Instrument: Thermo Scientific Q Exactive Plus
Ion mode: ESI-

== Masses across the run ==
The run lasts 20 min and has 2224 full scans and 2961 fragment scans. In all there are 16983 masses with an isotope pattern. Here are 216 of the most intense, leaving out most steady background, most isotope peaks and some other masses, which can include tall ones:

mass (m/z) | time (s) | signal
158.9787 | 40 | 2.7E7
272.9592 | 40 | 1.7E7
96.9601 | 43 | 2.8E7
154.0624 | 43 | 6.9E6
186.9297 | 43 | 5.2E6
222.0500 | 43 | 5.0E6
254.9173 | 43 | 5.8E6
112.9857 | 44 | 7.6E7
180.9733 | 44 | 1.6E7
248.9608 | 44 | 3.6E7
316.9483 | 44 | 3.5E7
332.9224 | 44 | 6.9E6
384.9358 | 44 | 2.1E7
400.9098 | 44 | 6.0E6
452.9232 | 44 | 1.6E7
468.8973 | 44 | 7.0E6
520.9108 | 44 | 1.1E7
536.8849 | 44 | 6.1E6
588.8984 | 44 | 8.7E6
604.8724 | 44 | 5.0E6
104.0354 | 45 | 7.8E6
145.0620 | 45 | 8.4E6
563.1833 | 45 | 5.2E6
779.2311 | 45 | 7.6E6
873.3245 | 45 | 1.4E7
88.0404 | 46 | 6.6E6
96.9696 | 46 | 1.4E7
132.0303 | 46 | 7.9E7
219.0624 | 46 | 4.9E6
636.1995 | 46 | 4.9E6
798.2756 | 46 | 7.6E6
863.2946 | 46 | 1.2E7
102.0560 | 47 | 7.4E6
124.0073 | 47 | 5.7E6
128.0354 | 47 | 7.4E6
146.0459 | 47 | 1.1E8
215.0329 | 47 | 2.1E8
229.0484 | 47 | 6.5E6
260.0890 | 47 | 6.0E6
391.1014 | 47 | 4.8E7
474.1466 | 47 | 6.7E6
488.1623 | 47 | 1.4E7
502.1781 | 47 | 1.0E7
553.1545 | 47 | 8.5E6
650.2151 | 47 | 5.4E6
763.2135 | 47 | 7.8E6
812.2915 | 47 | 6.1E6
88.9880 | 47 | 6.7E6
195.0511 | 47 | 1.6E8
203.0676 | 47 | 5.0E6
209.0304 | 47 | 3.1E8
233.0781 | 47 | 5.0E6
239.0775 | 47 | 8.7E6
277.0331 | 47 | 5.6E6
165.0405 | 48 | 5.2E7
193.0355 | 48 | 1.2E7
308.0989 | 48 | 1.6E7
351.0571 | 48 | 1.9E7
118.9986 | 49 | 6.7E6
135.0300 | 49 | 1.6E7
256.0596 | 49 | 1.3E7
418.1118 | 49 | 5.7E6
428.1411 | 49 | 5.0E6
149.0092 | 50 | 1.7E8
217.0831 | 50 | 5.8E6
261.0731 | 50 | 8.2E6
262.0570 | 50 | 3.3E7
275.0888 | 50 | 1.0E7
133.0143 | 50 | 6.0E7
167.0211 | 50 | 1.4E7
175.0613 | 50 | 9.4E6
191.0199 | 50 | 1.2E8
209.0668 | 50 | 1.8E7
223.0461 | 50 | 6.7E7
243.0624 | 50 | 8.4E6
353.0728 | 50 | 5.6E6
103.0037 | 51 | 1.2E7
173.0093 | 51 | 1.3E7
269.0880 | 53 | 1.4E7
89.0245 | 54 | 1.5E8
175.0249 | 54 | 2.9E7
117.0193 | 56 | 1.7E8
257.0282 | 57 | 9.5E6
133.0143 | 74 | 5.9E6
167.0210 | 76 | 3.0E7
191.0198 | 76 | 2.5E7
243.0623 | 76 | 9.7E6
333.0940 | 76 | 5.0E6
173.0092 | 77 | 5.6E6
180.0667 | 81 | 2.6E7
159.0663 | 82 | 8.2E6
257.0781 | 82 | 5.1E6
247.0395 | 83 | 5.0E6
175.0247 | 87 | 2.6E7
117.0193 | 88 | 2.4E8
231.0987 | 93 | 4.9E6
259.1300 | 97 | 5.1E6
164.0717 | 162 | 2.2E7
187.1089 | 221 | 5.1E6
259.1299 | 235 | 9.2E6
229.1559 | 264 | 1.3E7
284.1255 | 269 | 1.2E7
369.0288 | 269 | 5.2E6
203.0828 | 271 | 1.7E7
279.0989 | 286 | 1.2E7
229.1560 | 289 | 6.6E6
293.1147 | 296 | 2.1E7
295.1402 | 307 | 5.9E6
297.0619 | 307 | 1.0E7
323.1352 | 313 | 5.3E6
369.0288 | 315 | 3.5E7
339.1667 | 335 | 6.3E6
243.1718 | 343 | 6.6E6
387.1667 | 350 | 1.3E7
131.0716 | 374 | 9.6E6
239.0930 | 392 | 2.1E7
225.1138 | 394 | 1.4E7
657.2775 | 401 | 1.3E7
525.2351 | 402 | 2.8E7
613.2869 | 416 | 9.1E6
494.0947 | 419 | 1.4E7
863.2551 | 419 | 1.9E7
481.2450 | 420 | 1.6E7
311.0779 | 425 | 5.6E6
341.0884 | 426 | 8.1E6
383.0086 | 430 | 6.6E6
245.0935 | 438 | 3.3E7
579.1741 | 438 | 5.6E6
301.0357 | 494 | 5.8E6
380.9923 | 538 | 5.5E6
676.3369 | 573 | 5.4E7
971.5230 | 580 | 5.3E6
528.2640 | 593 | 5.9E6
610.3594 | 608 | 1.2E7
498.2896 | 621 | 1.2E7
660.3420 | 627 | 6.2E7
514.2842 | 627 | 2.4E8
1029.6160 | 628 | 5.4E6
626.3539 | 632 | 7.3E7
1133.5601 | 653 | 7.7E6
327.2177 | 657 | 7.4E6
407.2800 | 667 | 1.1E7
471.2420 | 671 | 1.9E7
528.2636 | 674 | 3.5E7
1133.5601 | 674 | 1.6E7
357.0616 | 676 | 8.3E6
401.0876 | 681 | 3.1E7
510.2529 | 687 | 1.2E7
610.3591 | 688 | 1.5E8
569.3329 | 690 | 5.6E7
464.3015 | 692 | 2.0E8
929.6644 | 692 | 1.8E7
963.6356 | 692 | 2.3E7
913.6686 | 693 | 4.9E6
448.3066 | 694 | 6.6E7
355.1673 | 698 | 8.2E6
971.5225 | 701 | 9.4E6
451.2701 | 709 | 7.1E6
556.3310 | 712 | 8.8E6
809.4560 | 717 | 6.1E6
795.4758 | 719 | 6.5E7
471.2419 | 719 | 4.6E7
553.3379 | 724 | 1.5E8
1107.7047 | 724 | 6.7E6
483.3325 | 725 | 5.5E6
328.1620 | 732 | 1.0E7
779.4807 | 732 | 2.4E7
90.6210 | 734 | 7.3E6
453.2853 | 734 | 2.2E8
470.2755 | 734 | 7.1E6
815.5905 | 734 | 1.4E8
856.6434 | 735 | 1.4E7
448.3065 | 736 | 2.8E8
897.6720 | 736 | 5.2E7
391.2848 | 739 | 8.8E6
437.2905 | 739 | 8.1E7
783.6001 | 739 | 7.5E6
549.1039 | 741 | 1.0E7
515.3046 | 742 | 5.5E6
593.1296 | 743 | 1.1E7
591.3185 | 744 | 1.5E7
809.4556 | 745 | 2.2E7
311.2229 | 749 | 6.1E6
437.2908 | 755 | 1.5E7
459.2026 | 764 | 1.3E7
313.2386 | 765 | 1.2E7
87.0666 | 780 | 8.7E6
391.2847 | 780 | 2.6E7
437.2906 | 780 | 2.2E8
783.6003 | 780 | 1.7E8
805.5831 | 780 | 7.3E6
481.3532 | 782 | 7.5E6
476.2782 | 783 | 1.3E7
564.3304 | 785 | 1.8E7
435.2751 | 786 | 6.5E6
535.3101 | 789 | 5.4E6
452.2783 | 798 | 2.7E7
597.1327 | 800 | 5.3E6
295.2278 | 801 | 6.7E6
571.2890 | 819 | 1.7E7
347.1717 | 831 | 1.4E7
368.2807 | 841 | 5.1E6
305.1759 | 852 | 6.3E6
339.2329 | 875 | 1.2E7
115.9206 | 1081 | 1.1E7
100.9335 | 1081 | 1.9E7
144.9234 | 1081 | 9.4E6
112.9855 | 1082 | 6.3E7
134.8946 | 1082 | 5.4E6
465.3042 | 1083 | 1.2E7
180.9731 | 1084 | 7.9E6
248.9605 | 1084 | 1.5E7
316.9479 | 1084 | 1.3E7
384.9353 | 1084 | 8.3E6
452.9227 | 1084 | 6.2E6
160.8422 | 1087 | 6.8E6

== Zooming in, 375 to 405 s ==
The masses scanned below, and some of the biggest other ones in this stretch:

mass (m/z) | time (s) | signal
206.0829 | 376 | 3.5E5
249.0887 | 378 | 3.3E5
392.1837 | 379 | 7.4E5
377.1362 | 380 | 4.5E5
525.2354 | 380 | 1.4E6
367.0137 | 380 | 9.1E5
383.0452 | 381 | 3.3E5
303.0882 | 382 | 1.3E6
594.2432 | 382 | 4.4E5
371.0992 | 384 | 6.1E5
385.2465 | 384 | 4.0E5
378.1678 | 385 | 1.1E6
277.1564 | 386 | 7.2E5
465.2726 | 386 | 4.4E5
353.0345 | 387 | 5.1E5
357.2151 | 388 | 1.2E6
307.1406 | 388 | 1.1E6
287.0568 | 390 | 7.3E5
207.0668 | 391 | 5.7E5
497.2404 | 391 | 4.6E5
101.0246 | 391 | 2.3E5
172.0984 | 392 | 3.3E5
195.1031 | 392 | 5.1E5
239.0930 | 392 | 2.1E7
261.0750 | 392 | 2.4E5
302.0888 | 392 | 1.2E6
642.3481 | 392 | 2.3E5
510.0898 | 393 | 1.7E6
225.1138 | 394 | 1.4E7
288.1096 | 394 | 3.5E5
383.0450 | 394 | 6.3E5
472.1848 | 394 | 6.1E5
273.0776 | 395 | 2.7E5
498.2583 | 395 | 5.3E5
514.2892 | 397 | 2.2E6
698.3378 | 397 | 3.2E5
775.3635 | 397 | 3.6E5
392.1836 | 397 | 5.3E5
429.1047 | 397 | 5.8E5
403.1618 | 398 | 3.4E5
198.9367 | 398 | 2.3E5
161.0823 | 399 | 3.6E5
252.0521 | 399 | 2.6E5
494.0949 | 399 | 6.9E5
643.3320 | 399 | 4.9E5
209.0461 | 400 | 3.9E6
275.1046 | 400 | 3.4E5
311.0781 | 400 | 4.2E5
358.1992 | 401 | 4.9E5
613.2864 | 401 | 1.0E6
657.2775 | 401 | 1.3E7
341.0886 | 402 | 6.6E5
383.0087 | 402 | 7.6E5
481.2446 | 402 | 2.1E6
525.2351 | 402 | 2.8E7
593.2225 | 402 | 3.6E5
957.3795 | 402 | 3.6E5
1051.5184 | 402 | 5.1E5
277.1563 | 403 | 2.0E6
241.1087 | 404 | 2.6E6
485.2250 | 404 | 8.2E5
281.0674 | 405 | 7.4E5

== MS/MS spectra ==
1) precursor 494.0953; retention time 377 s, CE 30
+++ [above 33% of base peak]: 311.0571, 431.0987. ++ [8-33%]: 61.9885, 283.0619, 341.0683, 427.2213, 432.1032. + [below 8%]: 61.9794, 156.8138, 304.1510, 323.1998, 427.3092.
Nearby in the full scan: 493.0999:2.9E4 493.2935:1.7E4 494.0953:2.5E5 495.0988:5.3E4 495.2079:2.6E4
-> Tentative composition C21H20NO13-. (p = 0.69).
Peak assignments:
283.0619 C16H11O5-
311.0571 C17H11O6-

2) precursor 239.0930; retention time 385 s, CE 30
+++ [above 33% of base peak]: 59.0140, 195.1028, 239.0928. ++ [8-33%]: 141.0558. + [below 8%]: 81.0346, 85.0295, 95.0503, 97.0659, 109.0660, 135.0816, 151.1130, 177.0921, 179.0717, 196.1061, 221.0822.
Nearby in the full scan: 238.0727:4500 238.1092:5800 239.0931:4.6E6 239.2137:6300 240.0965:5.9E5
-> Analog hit: 12-hydroxyjasmonic acid | O=C(O)CC1CCC(=O)C1CC=CCCO | [M-H]- | delta +13.9793 | +O -H2. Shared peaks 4, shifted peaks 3. So [M-H]- of C12H16O5. The scaffold is a hypothesis.
Peak assignments:
59.0140 C2H3O2-
81.0346 C5H5O-
95.0503 C6H7O-
97.0659 C6H9O-
135.0816 C9H11O-
151.1130 C10H15O-
177.0921 C11H13O2-
179.0717 C10H11O3-
195.1028 C11H15O3-
221.0822 C12H13O4-
239.0928 precursor

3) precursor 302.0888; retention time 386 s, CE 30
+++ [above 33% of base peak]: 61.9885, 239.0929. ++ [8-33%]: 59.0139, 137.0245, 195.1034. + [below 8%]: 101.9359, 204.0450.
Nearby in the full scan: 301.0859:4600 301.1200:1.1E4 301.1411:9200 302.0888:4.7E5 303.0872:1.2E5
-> Comes out with scan 2, and the two masses fit one molecule, C12H16O5, as [M-H]- there and [M+NO3]- here. That would make the ion C12H16NO8-.
Peak assignments:
59.0139 C2H3O2-
137.0245 C7H5O3-
195.1034 C11H15O3-

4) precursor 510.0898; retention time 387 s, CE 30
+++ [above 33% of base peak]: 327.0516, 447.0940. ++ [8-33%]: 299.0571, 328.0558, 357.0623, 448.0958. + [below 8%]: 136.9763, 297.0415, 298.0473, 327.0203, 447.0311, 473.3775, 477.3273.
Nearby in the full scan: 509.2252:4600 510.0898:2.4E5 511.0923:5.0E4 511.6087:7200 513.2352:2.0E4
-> Tentative composition C21H20NO14-. (p = 0.68).
Peak assignments:
297.0415 C16H9O6-
299.0571 C16H11O6-
327.0516 C17H11O7-
357.0623 C18H13O8-

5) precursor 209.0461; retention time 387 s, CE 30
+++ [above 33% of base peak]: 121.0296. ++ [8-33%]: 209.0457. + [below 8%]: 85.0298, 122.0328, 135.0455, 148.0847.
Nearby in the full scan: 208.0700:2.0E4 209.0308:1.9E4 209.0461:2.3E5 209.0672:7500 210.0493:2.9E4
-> Ion C10H9O5-, likely [M-H]- of C10H10O5; structure open. (p = 0.77).
Peak assignments:
121.0296 C7H5O2-
209.0457 precursor

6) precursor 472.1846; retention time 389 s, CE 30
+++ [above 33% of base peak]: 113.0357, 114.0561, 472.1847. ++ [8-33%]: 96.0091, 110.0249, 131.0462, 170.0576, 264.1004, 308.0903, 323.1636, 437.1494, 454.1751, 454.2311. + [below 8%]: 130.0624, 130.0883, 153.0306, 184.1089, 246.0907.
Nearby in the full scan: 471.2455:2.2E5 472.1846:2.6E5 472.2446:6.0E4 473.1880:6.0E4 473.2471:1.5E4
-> Ion C22H26N5O7-, likely [M-H]- of C22H27N5O7; structure open. (p = 0.96). Likely class: Polypeptides.
Structure candidates for C22H27N5O7 [M-H]-, most likely first:
NC(CC(=O)O)C(=O)NCC(=O)NC(Cc1c[nH]c2ccccc12)C(=O)N1CCCC1C(=O)O (in silico) 0.14
NC(CC(=O)O)C(=O)NC(Cc1c[nH]c2ccccc12)C(=O)NCC(=O)N1CCCC1C(=O)O (in silico) 0.06
something else 0.80
Peak assignments:
96.0091 C4H2NO2-
110.0249 C5H4NO2-
113.0357 C4H5N2O2-
114.0561 C5H8NO2-
130.0624 C4H8N3O2-
130.0883 C6H12NO2-
131.0462 C4H7N2O3-
153.0306 C6H5N2O3-
170.0576 C6H8N3O3-
184.1089 C8H14N3O2-
264.1004 C14H16O5-•
323.1636 C19H21N3O2-•
472.1847 precursor

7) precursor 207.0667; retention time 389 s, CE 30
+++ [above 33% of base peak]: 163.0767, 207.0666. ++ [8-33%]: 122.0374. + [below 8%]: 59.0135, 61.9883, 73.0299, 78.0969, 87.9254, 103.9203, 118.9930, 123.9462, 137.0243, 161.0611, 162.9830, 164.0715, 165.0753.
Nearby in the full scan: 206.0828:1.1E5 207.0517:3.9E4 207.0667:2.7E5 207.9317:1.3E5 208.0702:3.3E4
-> [M-H]- of C11H12O4, probably 5-(3,4-Dihydroxybenzyl)-4,5-dihydrofuran-2(3H)-one, O=C1CCC(Cc2ccc(O)c(O)c2)O1. (p = 0.72).
Structure candidates for C11H12O4 [M-H]-, most likely first:
5-(3,4-Dihydroxybenzyl)-4,5-dihydrofuran-2(3H)-one, O=C1CCC(Cc2ccc(O)c(O)c2)O1 0.72
3-(3,4-dihydroxyphenyl)-5-methyloxolan-2-one, CC1CC(c2ccc(O)c(O)c2)C(=O)O1 0.04
5-[(2,3-dihydroxyphenyl)methyl]oxolan-2-one, O=C1CCC(Cc2cccc(O)c2O)O1 0.04
something else 0.20
Peak assignments:
122.0374 C7H6O2-•
163.0767 C10H11O2-
207.0666 precursor

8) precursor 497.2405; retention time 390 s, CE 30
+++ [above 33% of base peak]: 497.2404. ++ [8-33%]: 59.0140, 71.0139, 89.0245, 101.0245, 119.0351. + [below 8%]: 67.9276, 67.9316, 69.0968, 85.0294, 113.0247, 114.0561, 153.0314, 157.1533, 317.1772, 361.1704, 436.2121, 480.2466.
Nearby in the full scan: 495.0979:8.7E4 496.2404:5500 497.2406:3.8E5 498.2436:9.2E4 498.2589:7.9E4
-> Ion C25H37O10-, likely [M-H]- of C25H38O10; structure open. (p = 0.95).
Peak assignments:
59.0140 C2H3O2-
71.0139 C3H3O2-
85.0294 C4H5O2-
89.0245 C3H5O3-
101.0245 C4H5O3-
113.0247 C5H5O3-
119.0351 C4H7O4-
497.2404 precursor

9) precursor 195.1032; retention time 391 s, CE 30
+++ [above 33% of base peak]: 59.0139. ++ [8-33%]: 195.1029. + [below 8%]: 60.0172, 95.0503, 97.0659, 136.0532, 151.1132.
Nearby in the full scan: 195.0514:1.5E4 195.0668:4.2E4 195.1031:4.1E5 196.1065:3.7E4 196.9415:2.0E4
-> Elutes with scan 2, which has this ion among its fragments, so it may be a piece broken off in the ion source. Without that clue: Ion C11H15O3-, likely [M-H]- of C11H16O3; structure open. (p = 0.97).
Structure candidates for C11H16O3 [M-H]-, most likely first:
2-[2-[(Z)-but-2-enyl]-3-oxocyclopentyl]acetic acid, CC=CCC1C(=O)CCC1CC(=O)O 0.16
3-Oxo-2(R)-(2Z)2-penten-1(R)-yl-cyclopentaneacetic acid, CC=CCC1CC(=O)CC1CC(=O)O 0.13
something else 0.71
Peak assignments:
59.0139 C2H3O2-
195.1029 precursor

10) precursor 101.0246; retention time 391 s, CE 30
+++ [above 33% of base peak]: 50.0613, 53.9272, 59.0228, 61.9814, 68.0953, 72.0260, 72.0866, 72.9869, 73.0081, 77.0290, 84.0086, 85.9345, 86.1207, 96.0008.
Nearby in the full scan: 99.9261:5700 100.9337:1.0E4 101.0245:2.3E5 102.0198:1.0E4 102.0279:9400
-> Tentative composition C4H5O3-. Much of the strong signal is not assigned to this ion.

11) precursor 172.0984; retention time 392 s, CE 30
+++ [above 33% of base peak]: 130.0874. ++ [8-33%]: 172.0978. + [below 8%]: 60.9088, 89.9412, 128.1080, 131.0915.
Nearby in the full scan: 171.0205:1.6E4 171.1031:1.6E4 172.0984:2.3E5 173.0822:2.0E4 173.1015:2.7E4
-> Tentatively N-acetyl-l-leucine, CC(=O)NC(CC(C)C)C(=O)O or a related isomer (C8H15NO3, [M-H]-). (p = 0.52). Likely class: Carboxylic acids and derivatives.
Peak assignments:
130.0874 C6H12NO2-
172.0978 precursor

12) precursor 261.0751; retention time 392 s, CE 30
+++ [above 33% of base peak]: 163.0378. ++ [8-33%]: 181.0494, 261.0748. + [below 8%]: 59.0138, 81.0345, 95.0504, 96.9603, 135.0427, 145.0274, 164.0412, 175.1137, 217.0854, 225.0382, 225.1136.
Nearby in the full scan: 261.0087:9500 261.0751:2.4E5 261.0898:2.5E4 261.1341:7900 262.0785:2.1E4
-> Comes out with scan 2, and together they fit one molecule, C12H16O5, as [M-H]- there and [M+Na-2H]- here. That would make the ion C12H14NaO5-.
Peak assignments:
145.0274 C7H6NaO2-
163.0378 C7H8NaO3-
261.0748 precursor

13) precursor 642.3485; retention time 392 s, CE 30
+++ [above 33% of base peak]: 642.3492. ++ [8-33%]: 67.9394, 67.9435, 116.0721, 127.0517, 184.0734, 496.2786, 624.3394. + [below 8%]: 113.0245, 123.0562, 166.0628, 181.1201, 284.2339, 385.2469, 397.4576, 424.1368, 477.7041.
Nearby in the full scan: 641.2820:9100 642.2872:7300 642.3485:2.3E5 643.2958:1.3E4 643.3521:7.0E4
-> Small ions: 127.0517 C5H7N2O2-, 123.0562 C6H7N2O-, 116.0721 C5H10NO2-, 113.0245 C5H5O3-.

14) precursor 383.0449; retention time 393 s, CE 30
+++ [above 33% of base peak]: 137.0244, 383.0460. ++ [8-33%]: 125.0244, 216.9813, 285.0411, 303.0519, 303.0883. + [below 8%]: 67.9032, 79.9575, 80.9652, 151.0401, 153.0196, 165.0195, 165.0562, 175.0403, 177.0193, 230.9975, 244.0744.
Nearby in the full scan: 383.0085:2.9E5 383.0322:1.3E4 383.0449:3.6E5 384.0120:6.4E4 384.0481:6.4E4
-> Ion C16H15O9S-, likely [M-H]- of C16H16O9S; structure open. (p = 0.93). Likely class: Flavonoids.
Peak assignments:
80.9652 HO3S-
125.0244 C6H5O3-
137.0244 C7H5O3-
151.0401 C8H7O3-
153.0196 C7H5O4-
165.0195 C8H5O4-
165.0562 C9H9O3-
175.0403 C10H7O3-
177.0193 C9H5O4-
216.9813 C7H5O6S-
230.9975 C8H7O6S-
285.0411 C15H9O6-
303.0519 C15H11O7-
303.0883 C16H15O6-
383.0460 precursor

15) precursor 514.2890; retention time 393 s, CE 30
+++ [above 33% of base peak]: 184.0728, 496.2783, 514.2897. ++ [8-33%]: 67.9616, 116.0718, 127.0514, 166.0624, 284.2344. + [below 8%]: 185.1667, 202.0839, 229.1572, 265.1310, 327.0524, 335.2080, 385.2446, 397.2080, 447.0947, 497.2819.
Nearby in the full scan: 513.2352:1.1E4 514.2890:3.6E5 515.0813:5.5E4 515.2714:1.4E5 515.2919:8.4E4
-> Precursor loses H2O to 496.2783, C5H7NO3 to 385.2446. Small ions: 127.0514 C5H7N2O2-, 116.0718 C5H10NO2-.

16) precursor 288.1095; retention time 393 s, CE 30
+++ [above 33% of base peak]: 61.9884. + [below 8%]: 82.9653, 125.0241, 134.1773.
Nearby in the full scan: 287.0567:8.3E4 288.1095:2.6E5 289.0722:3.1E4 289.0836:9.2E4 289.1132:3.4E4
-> Tentative composition C12H18NO7-. (p = 0.84).
Peak assignments:
125.0241 C6H5O3-

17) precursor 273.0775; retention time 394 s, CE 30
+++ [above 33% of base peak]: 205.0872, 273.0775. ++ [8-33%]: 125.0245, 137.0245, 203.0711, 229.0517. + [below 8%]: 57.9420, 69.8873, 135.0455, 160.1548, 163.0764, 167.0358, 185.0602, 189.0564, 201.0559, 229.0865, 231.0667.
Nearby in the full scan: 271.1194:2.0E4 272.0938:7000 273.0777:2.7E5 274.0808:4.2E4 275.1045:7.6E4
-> Ion C15H13O5-, likely [M-H]- of C15H14O5; structure open. (p = 1.00).
Structure candidates for C15H14O5 [M-H]-, most likely first:
2-(3,5-dihydroxyphenyl)-3,4-dihydro-2H-chromene-5,7-diol, Oc1cc(O)cc(C2CCc3c(O)cc(O)cc3O2)c1 0.26
Afzelechin, Oc1ccc(C2Oc3cc(O)cc(O)c3CC2O)cc1 0.22
Apiforol, Oc1ccc(C2CC(O)c3c(O)cc(O)cc3O2)cc1 0.05
Luteoliflavan, Oc1cc(O)c2c(c1)OC(c1ccc(O)c(O)c1)CC2 0.04
something else 0.43
Peak assignments:
125.0245 C6H5O3-
135.0455 C8H7O2-
137.0245 C7H5O3-
167.0358 C8H7O4-
185.0602 C12H9O2-
189.0564 C11H9O3-
201.0559 C12H9O3-
203.0711 C12H11O3-
229.0865 C14H13O3-
231.0667 C13H11O4-
273.0775 precursor

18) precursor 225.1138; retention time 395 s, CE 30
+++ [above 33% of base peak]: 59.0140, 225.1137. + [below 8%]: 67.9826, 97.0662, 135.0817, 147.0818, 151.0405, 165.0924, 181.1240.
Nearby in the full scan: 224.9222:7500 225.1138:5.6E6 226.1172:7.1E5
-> Ion C12H17O4-, likely [M-H]- of C12H18O4; structure open. (p = 0.99).
Structure candidates for C12H18O4 [M-H]-, most likely first:
12-hydroxyjasmonic acid, O=C(O)CC1CCC(=O)C1CC=CCCO 0.42
4'-hydroxyjasmonic acid, CC(O)C=CCC1C(=O)CCC1CC(=O)O 0.06
something else 0.52
Peak assignments:
59.0140 C2H3O2-
225.1137 precursor

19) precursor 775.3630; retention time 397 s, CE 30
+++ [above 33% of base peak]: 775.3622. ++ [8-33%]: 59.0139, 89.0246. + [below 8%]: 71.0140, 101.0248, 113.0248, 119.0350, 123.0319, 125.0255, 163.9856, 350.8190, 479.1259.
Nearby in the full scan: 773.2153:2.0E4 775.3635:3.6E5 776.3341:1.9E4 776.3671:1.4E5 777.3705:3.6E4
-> Small ions: 119.0350 C4H7O4-, 113.0248 C5H5O3-, 101.0248 C4H5O3-, 89.0246 C3H5O3-, 71.0140 C3H3O2-, 59.0139 C2H3O2-.

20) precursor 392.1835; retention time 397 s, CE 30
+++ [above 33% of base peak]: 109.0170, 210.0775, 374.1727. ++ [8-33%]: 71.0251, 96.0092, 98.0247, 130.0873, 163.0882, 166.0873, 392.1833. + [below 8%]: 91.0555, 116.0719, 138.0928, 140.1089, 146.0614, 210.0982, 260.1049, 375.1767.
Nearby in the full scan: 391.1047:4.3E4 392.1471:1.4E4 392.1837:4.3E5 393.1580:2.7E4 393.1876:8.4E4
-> Ion C19H26N3O6-, likely [M-H]- of C19H27N3O6; structure open. (p = 0.95). Likely class: Polypeptides.
Structure candidates for C19H27N3O6 [M-H]-, most likely first:
Phe-Asp-Ile, CCC(C)C(NC(=O)C(CC(=O)O)NC(=O)C(N)Cc1ccccc1)C(=O)O 0.09
Phe-Asp-Leu, CC(C)CC(NC(=O)C(CC(=O)O)NC(=O)C(N)Cc1ccccc1)C(=O)O 0.03
something else 0.88
Peak assignments:
71.0251 C2H3N2O-
96.0092 C4H2NO2-
98.0247 C4H4NO2-
109.0170 C5H3NO2-•
130.0873 C6H12NO2-
146.0614 C9H8NO-
163.0882 C9H11N2O-
166.0873 C9H12NO2-
210.0775 C10H12NO4-
210.0982 C7H16NO6-
260.1049 C13H14N3O3-
374.1727 C19H24N3O5-
392.1833 precursor

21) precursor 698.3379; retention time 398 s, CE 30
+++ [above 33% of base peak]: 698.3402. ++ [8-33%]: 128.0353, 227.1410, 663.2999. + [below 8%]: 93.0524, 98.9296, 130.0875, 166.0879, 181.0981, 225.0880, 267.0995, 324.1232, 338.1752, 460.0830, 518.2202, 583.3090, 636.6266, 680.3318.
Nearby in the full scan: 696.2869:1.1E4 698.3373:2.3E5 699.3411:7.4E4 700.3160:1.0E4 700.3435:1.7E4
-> Precursor loses H2O + NH3 to 663.2999. Small ions: 166.0879 C9H12NO2-, 130.0875 C6H12NO2-, 128.0353 C5H6NO3-.

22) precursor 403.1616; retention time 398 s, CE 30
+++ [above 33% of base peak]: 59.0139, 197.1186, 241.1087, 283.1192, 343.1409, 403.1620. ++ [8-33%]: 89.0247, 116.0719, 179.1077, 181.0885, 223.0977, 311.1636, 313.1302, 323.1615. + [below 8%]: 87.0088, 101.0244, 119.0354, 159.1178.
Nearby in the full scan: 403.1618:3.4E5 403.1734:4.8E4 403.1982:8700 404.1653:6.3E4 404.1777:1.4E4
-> The ion is C18H27O10-. (p = 1.00).
Peak assignments:
59.0139 C2H3O2-
87.0088 C3H3O3-
89.0247 C3H5O3-
101.0244 C4H5O3-
119.0354 C4H7O4-
159.1178 C12H15-
179.1077 C11H15O2-
197.1186 C11H17O3-
223.0977 C12H15O4-
241.1087 C12H17O5-
283.1192 C14H19O6-
313.1302 C15H21O7-
343.1409 C16H23O8-
403.1620 precursor

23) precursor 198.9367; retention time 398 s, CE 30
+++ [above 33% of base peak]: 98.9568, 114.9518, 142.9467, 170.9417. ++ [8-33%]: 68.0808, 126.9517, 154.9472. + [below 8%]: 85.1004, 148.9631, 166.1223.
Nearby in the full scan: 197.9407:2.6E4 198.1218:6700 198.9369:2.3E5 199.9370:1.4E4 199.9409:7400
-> Likely inorganic or metal-containing ion. (p = 0.80)

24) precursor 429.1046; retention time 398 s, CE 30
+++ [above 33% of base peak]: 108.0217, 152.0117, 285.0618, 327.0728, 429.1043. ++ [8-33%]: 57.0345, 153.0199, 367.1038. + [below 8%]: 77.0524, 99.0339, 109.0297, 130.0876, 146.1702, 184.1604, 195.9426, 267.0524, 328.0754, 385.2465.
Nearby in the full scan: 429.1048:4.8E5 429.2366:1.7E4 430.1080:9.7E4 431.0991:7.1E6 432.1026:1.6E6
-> Ion C18H21O12-, likely [M-H]- of C18H22O12; structure open. (p = 0.98).
Peak assignments:
57.0345 C3H5O-
108.0217 C6H4O2-•
109.0297 C6H5O2-
152.0117 C7H4O4-•
153.0199 C7H5O4-
285.0618 C12H13O8-
327.0728 C14H15O9-
367.1038 C17H19O9-
429.1043 precursor

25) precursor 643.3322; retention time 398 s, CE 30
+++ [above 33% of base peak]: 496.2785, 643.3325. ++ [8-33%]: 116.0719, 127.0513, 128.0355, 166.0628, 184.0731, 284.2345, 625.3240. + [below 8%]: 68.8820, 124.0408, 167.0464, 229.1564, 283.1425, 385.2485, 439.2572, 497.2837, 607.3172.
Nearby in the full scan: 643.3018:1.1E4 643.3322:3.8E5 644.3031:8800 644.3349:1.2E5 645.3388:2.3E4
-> Small ions: 128.0355 C5H6NO3-, 127.0513 C5H7N2O2-, 124.0408 C6H6NO2-, 116.0719 C5H10NO2-.

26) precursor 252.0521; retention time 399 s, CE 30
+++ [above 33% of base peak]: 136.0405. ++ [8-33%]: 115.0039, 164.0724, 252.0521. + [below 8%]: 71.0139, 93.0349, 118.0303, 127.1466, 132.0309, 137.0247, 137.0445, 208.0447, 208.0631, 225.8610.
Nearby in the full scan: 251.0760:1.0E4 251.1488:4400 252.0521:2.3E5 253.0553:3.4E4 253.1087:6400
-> [M-H]- of C11H11NO6, probably N-Salicyloylaspartic acid, O=C(O)CC(NC(=O)c1ccccc1O)C(=O)O. (p = 0.74).
Structure candidates for C11H11NO6 [M-H]-, most likely first:
N-Salicyloylaspartic acid, O=C(O)CC(NC(=O)c1ccccc1O)C(=O)O 0.74
something else 0.26
Peak assignments:
71.0139 C3H3O2-
93.0349 C6H5O-
115.0039 C4H3O4-
118.0303 C7H4NO-
136.0405 C7H6NO2-
137.0247 C7H5O3-
164.0724 C9H10NO2-
252.0521 precursor

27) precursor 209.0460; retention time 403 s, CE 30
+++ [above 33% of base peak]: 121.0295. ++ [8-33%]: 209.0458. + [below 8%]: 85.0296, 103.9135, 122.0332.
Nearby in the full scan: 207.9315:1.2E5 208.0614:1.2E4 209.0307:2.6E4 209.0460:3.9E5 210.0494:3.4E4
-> The ion is C10H9O5-. (p = 0.99).
Peak assignments:
121.0295 C7H5O2-
209.0458 precursor

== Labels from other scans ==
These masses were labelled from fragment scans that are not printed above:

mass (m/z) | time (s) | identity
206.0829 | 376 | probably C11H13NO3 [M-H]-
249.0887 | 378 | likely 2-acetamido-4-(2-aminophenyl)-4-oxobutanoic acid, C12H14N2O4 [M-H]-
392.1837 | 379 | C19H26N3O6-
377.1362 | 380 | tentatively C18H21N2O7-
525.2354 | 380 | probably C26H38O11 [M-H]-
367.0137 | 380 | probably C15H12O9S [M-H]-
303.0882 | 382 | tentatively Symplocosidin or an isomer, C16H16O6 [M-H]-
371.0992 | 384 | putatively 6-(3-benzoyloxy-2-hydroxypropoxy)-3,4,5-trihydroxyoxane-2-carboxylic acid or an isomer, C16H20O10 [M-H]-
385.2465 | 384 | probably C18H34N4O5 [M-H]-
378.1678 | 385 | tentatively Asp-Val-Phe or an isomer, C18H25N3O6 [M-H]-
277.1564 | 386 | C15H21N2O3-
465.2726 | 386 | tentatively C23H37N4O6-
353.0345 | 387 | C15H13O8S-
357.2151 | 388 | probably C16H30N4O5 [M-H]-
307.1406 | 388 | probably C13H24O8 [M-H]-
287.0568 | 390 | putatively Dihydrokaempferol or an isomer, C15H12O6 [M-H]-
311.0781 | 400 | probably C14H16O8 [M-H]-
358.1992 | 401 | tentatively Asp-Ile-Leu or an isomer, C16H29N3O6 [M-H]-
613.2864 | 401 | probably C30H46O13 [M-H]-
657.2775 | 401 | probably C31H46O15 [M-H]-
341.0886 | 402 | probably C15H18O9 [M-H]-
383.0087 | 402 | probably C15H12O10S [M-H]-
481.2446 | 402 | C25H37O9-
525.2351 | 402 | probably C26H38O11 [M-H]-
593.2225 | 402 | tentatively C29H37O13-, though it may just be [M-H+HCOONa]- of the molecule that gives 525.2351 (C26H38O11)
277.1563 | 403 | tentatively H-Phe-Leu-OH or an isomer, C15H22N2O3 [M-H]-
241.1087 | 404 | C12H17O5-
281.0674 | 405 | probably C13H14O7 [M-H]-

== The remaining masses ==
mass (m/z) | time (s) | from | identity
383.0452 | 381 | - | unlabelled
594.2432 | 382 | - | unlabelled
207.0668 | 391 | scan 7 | likely 5-(3,4-Dihydroxybenzyl)-4,5-dihydrofuran-2(3H)-one, C11H12O4 [M-H]-
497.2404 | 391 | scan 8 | probably C25H38O10 [M-H]-
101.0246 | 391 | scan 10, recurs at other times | tentatively C4H5O3- (the spectrum may be mixed) (perhaps background, or a peak's tail)
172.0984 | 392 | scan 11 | tentatively N-acetyl-l-leucine or an isomer, C8H15NO3 [M-H]-
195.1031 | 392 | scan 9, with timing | C11H15O3-, probably an in-source fragment of the molecule that gives 239.0930 (C12H16O5)
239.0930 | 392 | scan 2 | probably C12H16O5 [M-H]-
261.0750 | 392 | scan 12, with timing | probably [M+Na-2H]- of the molecule that gives 239.0930 (C12H16O5)
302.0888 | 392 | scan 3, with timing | probably [M+NO3]- of the molecule that gives 239.0930 (C12H16O5)
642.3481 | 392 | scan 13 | unlabelled
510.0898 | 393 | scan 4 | tentatively C21H20NO14-
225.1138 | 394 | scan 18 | probably C12H18O4 [M-H]-
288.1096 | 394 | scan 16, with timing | probably [M+NO3]- of the molecule that gives 225.1138 (C12H18O4)
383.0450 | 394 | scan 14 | probably C16H16O9S [M-H]-
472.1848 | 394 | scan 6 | probably C22H27N5O7 [M-H]-
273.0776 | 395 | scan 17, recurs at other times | probably C15H14O5 [M-H]- (perhaps background, or a peak's tail)
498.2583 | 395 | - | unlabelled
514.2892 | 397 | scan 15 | unlabelled
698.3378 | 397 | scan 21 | unlabelled
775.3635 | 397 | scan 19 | unlabelled
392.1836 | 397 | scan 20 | probably C19H27N3O6 [M-H]-
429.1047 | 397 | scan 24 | probably C18H22O12 [M-H]-
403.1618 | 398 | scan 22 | C18H27O10-
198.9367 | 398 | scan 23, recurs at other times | probably an inorganic or metal-containing ion (perhaps background, or a peak's tail)
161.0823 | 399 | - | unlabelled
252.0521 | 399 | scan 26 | likely N-Salicyloylaspartic acid, C11H11NO6 [M-H]-
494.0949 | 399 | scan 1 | tentatively C21H20NO13-
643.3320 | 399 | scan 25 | unlabelled
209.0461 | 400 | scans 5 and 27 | probably C10H10O5 [M-H]-
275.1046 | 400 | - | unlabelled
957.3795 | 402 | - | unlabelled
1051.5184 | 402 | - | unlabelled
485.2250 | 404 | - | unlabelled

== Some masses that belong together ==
- At 392 s, 4 masses probably come from one molecule, C12H16O5: 239.0930 [M-H]-, 302.0888 [M+NO3]-, 261.0750 [M+Na-2H]- and 195.1031 fragment.
- At 394 s, 2 masses probably come from one molecule, C12H18O4: 225.1138 [M-H]- and 288.1096 [M+NO3]-.